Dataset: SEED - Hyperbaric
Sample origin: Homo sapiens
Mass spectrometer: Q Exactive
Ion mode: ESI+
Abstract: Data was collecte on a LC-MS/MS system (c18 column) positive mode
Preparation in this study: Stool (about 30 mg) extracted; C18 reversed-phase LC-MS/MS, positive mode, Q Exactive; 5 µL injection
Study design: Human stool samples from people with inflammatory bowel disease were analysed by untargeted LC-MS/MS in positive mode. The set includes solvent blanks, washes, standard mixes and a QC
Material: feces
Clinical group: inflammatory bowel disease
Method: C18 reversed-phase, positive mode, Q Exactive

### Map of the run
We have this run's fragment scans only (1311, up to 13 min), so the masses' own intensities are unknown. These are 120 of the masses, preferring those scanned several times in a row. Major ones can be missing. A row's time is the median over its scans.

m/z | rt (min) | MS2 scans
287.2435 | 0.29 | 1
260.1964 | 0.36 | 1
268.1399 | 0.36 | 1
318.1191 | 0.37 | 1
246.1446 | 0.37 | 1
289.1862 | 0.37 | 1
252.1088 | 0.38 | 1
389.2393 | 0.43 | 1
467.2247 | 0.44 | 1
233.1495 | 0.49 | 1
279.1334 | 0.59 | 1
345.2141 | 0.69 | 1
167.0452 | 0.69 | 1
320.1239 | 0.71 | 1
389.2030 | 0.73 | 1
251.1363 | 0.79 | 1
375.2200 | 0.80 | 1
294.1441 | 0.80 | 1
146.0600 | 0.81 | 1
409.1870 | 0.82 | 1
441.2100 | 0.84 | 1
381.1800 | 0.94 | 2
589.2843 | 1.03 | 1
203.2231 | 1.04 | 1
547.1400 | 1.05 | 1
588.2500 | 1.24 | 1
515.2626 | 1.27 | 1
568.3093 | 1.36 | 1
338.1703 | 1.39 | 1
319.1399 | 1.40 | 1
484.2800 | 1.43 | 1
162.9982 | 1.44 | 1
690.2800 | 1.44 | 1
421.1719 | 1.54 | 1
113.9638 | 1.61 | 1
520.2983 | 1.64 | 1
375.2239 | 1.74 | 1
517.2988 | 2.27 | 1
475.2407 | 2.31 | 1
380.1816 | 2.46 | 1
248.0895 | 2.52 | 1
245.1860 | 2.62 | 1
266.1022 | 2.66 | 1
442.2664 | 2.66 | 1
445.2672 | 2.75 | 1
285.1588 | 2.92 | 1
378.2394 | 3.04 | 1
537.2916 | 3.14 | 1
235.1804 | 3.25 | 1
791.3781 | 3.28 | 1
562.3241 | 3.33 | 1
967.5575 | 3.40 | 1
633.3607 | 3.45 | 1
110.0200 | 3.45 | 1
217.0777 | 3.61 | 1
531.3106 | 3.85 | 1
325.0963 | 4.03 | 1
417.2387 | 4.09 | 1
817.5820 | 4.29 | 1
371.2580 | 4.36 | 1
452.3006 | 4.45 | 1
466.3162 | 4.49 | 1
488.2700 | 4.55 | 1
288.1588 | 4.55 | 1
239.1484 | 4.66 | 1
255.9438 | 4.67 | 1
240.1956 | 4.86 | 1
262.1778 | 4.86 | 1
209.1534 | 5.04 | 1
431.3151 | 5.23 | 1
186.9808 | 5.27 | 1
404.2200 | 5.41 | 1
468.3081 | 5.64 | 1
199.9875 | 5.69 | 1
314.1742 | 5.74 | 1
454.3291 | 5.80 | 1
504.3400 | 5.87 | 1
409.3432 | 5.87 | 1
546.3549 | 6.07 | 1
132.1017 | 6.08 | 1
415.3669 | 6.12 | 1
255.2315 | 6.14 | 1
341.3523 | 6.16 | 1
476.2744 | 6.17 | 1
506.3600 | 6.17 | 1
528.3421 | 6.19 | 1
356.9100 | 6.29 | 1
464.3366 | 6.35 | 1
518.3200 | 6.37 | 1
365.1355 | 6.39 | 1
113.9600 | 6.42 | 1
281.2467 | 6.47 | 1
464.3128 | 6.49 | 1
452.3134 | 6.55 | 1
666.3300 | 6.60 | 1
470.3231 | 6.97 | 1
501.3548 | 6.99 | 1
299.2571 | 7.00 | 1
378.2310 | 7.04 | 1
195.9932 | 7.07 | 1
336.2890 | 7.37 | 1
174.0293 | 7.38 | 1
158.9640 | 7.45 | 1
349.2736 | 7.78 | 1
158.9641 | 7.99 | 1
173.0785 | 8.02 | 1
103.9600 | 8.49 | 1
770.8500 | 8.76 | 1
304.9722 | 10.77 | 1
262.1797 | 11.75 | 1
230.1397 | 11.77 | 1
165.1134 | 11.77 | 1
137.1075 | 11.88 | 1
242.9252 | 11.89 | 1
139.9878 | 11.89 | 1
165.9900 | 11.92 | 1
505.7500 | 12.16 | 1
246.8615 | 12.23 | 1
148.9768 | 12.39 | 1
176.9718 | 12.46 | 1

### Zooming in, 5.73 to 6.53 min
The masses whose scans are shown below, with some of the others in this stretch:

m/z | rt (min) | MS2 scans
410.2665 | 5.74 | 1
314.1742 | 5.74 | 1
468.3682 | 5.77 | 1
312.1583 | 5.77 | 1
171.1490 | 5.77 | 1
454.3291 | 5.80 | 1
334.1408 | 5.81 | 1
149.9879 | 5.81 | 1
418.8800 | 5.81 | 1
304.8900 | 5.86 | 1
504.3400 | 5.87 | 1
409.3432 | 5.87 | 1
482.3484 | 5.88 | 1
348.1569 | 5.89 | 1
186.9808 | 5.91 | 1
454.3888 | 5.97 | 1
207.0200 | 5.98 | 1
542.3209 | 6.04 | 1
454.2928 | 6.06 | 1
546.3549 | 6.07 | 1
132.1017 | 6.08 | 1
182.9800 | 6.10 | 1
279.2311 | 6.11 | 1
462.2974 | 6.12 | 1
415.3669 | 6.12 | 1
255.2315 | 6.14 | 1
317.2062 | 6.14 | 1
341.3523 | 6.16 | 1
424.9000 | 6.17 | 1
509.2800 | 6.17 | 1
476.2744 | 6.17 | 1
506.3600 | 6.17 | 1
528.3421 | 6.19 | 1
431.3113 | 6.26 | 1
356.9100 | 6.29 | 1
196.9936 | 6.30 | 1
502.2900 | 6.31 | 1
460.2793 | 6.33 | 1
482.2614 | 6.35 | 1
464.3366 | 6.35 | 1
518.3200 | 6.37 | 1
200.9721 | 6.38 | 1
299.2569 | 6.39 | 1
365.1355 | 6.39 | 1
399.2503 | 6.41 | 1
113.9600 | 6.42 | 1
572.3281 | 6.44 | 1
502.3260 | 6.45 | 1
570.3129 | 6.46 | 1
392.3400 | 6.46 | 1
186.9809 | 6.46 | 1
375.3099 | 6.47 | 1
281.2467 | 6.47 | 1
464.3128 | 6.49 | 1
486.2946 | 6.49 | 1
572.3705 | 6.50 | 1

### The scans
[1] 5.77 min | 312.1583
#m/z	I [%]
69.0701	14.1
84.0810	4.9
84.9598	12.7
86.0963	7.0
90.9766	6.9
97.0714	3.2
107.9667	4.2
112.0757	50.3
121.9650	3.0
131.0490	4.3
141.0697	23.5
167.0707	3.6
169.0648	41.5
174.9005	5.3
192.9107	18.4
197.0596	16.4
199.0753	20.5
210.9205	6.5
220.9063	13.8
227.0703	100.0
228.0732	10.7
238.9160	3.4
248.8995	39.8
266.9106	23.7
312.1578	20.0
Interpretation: Tentatively Piperettine, O=C(C=CC=CC=Cc1ccc2c(c1)OCO2)N1CCCCC1 (C19H21NO3, [M+H]+). Likely class: Benzodioxoles.
Structure candidates for C19H21NO3 [M+H]+, most likely first:
  0.69 Piperettine, O=C(C=CC=CC=Cc1ccc2c(c1)OCO2)N1CCCCC1
  0.31 other
Peak assignments:
  69.0701 C5H9+
  84.0810 C5H10N+
  86.0963 C5H12N+
  112.0757 C6H10NO+
  131.0490 C9H7O+
  141.0697 C11H9+
  169.0648 C12H9O+
  197.0596 C13H9O2+
  199.0753 C13H11O2+
  227.0703 C14H11O3+
  312.1578 C19H22NO3+ (precursor)

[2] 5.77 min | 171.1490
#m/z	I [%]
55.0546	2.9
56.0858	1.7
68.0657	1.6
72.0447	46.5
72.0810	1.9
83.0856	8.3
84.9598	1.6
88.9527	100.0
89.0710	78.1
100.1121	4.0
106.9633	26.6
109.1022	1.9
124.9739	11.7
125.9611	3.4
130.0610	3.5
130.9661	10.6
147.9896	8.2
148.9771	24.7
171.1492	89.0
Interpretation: Ion C9H19N2O+, likely [M+H]+ of C9H18N2O; structure open.

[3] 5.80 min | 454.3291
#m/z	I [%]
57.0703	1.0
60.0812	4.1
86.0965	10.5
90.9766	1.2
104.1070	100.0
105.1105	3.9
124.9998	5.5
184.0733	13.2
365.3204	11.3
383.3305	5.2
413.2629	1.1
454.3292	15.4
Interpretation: Probably LPC O-14:0, C22H48NO6P, as [M+H]+.
Peak assignments:
  60.0812 C3H10N+
  86.0965 C5H12N+
  104.1070 C5H14NO+
  124.9998 C2H6O4P+
  184.0733 C5H15NO4P+
  454.3292 C22H49NO6P+ (precursor)

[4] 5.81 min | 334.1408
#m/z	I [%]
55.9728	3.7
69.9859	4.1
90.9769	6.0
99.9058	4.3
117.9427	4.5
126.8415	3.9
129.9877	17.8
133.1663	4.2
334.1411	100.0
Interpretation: Elutes with scan 1, and together they fit one molecule, C19H21NO3, as [M+H]+ there and [M+Na]+ here. That would make the ion C19H21NNaO3+.

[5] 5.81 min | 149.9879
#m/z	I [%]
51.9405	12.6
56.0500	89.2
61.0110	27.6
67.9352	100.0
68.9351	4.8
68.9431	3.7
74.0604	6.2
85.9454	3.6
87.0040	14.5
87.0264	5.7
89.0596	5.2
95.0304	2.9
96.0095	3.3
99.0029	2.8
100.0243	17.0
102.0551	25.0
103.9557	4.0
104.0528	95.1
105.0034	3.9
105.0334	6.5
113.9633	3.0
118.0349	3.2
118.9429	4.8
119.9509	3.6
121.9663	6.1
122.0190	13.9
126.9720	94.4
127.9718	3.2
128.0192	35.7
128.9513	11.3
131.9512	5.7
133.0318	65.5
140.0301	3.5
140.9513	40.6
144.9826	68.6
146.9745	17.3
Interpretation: No confident formula. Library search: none.

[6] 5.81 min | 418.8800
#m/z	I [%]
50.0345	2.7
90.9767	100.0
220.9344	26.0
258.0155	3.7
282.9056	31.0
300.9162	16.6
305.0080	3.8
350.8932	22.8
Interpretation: Likely inorganic or metal-containing ion.

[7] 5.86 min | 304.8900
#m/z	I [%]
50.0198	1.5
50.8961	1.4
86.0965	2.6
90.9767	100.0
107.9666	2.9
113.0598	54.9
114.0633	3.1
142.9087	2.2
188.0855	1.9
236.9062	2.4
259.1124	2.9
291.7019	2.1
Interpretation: Likely inorganic or metal-containing ion.

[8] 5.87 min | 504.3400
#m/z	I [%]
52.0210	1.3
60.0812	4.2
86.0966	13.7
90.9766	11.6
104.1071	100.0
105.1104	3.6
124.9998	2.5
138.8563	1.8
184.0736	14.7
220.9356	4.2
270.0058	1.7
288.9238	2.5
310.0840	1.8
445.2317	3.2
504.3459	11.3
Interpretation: By mass alone: 104.1071 C5H14NO+, 86.0966 C5H12N+. No confident formula. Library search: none.

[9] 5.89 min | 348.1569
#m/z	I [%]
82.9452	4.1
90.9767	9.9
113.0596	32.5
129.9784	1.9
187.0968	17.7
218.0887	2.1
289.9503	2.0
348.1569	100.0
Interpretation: Tentatively O=C(C=CC=CCCC=Cc1ccc2c(c1)OCO2)N1CCCC1 (C20H23NO3, [M+Na]+). Likely class: Benzodioxoles. Another ion of the same compound would help confirm this.
Peak assignments:
  113.0596 C6H9O2+
  187.0968 C10H14NNaO+•
  348.1569 C20H23NNaO3+ (precursor)

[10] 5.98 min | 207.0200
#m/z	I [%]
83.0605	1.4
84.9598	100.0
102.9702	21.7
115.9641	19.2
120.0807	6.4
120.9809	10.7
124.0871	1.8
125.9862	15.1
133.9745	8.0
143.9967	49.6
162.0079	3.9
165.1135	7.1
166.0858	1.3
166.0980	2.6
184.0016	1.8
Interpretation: Probably not a sample metabolite as such: calcium adduct ion, CaC8H9NO3+.

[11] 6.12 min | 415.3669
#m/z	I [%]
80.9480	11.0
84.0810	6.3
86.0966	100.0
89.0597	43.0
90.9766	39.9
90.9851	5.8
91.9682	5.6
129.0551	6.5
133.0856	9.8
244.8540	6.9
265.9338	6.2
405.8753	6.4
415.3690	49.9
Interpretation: By mass alone: 129.0551 C6H9O3+, 89.0597 C4H9O2+, 86.0966 C5H12N+, 84.0810 C5H10N+. No confident formula. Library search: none.

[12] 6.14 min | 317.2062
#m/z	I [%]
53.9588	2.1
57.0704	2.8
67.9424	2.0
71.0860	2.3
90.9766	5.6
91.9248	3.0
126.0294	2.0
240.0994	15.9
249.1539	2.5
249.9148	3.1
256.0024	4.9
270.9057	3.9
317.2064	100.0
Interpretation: By mass alone: 71.0860 C5H11+, 57.0704 C4H9+. No confident formula. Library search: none.

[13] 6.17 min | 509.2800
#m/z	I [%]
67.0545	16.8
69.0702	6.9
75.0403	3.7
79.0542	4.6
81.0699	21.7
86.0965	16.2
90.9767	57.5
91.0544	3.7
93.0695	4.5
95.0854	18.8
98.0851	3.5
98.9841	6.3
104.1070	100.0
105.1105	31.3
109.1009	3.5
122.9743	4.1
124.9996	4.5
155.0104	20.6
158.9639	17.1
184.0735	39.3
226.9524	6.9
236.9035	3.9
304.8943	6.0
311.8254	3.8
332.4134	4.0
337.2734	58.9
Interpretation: By mass alone: 104.1070 C5H14NO+, 95.0854 C7H11+, 86.0965 C5H12N+, 81.0699 C6H9+, 69.0702 C5H9+, 67.0545 C5H7+. No confident formula. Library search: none.

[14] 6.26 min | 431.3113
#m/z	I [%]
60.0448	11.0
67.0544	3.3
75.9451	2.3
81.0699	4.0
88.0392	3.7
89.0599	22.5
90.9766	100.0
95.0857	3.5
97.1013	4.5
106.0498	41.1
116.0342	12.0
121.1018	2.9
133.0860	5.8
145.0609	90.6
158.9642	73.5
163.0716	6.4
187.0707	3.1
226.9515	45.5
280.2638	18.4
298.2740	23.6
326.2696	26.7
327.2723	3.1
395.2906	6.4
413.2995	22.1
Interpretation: Ion C22H43N2O6+, likely [M+H]+ of C22H42N2O6; structure open. Likely class: Carboxylic acids and derivatives.
Structure candidates for C22H42N2O6 [M+H]+, most likely first:
  0.28 N-3-hydroxy-13-methyl-hexadecanoyl glycyl-serine, CC(C)CCCCCCCCCCCC(O)CC(=O)NCC(=O)NC(CO)C(=O)O
  0.03 CCCCCCCCCCCCCCC(O)CC(=O)NCC(=O)NC(CO)C(=O)O (in silico)
  0.69 other
Peak assignments:
  60.0448 C2H6NO+
  81.0699 C6H9+
  97.1013 C7H13+
  106.0498 C3H8NO3+
  116.0342 C4H6NO3+
  145.0609 C5H9N2O3+
  163.0716 C5H11N2O4+
  280.2638 C18H34NO+
  298.2740 C18H36NO2+
  326.2696 C19H36NO3+
  395.2906 C22H39N2O4+
  413.2995 C22H41N2O5+

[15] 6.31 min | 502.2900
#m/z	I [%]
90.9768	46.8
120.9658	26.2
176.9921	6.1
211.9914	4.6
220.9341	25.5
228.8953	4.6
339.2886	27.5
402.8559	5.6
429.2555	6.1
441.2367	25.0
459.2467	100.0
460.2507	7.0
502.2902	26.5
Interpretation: Probably LPE 18:1, C23H46NO7P, as [M+Na]+. Another ion of the same compound would help confirm this.
Peak assignments:
  176.9921 C3H7NaO5P+
  441.2367 C21H39NaO6P+
  459.2467 C21H41NaO7P+
  502.2902 C23H46NNaO7P+ (precursor)

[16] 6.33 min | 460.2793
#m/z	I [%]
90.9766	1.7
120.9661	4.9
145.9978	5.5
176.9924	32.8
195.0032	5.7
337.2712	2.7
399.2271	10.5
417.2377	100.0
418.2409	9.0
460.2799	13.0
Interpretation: Tentatively the lipid LPE O-16:1 (C21H44NO6P, [M+Na]+).
Peak assignments:
  145.9978 C2H6NNaO3P+
  176.9924 C3H7NaO5P+
  195.0032 C3H9NaO6P+
  399.2271 C19H37NaO5P+
  417.2377 C19H39NaO6P+
  460.2799 C21H44NNaO6P+ (precursor)

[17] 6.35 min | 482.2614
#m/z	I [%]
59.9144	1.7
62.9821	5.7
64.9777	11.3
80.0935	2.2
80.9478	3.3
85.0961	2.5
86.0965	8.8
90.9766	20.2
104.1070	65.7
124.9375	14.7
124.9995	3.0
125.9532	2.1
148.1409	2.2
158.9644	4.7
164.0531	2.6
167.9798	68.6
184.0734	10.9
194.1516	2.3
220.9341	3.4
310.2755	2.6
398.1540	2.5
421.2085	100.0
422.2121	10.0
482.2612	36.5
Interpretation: Comes out with scan 16, and the two masses fit one molecule, C21H44NO6P, as [M+Na]+ there and [M+2Na-H]+ here. From this scan alone: By mass alone: 104.1070 C5H14NO+, 86.0965 C5H12N+. No confident formula. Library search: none.

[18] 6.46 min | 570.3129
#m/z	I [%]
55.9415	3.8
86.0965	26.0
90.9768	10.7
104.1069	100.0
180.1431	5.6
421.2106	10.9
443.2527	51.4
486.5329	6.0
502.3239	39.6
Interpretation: By mass alone: 104.1069 C5H14NO+, 86.0965 C5H12N+. Tentative formulas, best first: C25H48NO13+, score 0.45. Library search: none.

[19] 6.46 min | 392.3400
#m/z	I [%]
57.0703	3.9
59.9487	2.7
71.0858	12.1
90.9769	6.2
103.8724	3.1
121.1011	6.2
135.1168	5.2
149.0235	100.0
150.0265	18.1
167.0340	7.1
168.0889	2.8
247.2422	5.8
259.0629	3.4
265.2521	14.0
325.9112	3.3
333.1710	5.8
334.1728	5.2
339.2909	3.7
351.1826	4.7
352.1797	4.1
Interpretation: By mass alone: 135.1168 C10H15+, 121.1011 C9H13+, 71.0858 C5H11+. No confident formula. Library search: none.

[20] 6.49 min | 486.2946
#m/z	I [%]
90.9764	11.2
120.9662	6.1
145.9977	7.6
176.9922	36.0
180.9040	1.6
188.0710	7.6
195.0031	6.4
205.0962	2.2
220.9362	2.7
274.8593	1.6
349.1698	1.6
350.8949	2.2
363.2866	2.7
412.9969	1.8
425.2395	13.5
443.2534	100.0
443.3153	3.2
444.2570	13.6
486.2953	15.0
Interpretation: Probably LPE O-18:2, C23H46NO6P, as [M+Na]+.
Peak assignments:
  145.9977 C2H6NNaO3P+
  176.9922 C3H7NaO5P+
  188.0710 C11H10NO2+
  195.0031 C3H9NaO6P+
  443.2534 C21H41NaO6P+
  486.2953 C23H46NNaO6P+ (precursor)

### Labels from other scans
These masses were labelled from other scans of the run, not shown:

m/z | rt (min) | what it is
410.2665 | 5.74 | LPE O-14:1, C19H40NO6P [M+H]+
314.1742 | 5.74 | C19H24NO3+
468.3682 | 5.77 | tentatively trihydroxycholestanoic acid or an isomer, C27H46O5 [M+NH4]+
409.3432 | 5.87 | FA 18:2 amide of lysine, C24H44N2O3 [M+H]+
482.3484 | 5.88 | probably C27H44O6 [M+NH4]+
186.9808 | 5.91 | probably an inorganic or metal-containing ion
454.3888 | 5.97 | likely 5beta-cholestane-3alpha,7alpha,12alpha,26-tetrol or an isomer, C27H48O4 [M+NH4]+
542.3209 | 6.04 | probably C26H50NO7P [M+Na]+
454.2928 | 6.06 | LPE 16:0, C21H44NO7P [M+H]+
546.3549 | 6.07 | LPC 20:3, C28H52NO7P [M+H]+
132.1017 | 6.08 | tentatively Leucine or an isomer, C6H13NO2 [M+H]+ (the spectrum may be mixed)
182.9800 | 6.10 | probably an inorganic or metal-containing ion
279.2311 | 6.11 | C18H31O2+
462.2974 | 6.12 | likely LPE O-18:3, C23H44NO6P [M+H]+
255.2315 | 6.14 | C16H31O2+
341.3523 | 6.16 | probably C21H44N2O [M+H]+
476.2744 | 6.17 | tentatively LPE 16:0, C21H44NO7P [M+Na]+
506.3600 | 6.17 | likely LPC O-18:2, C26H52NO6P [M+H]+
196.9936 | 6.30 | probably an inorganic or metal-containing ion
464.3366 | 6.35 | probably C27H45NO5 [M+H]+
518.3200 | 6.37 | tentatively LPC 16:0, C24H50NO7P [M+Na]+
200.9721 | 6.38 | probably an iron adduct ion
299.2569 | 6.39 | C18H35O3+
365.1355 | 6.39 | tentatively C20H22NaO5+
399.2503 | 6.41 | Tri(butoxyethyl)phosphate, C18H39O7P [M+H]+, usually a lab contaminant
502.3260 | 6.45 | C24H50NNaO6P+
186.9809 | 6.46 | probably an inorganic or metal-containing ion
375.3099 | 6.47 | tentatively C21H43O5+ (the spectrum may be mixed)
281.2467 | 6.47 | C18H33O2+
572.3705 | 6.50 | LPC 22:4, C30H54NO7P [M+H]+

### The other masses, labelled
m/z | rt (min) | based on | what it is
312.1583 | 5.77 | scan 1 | tentatively Piperettine, C19H21NO3 [M+H]+
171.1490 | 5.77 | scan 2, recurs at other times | probably C9H18N2O [M+H]+ (perhaps background, or a peak's tail)
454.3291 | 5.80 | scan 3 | likely LPC O-14:0, C22H48NO6P [M+H]+
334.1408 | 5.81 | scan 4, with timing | probably [M+Na]+ of the molecule that gives 312.1583 (tentatively Piperettine)
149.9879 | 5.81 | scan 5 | unassigned
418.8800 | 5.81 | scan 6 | probably an inorganic or metal-containing ion
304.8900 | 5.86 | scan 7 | probably an inorganic or metal-containing ion
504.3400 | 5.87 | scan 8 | unassigned
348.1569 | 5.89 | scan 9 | tentatively O=C(C=CC=CCCC=Cc1ccc2c(c1)OCO2)N1CCCC1, C20H23NO3 [M+Na]+
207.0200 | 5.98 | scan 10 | probably a calcium adduct ion
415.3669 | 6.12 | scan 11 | unassigned
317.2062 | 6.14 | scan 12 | unassigned
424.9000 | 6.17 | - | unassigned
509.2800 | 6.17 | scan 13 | unassigned
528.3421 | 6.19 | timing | probably [M+Na]+ of the molecule that gives 506.3600 (likely LPC O-18:2)
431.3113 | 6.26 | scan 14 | probably C22H42N2O6 [M+H]+
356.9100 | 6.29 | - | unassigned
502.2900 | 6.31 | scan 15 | likely LPE 18:1, C23H46NO7P [M+Na]+
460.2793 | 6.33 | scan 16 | tentatively LPE O-16:1, C21H44NO6P [M+Na]+
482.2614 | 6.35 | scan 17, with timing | probably [M+2Na-H]+ of the molecule that gives 460.2793 (tentatively LPE O-16:1)
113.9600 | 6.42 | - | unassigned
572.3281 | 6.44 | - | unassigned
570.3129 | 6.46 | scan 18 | unassigned
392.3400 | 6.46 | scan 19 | unassigned
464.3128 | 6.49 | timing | probably [M+H]+ of the molecule that gives 486.2946 (likely LPE O-18:2)
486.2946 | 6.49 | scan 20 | likely LPE O-18:2, C23H46NO6P [M+Na]+

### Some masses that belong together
- At 5.77 min, 2 masses probably come from one molecule, tentatively Piperettine (C19H21NO3): 312.1583 [M+H]+ and 334.1408 [M+Na]+.
- At 6.17 min, 2 masses probably come from one molecule, likely LPC O-18:2 (C26H52NO6P): 506.3600 [M+H]+ and 528.3421 [M+Na]+.
- At 6.33 min, 2 masses probably come from one molecule, tentatively LPE O-16:1 (C21H44NO6P): 460.2793 [M+Na]+ and 482.2614 [M+2Na-H]+.
- At 6.49 min, 2 masses probably come from one molecule, likely LPE O-18:2 (C23H46NO6P): 486.2946 [M+Na]+ and 464.3128 [M+H]+.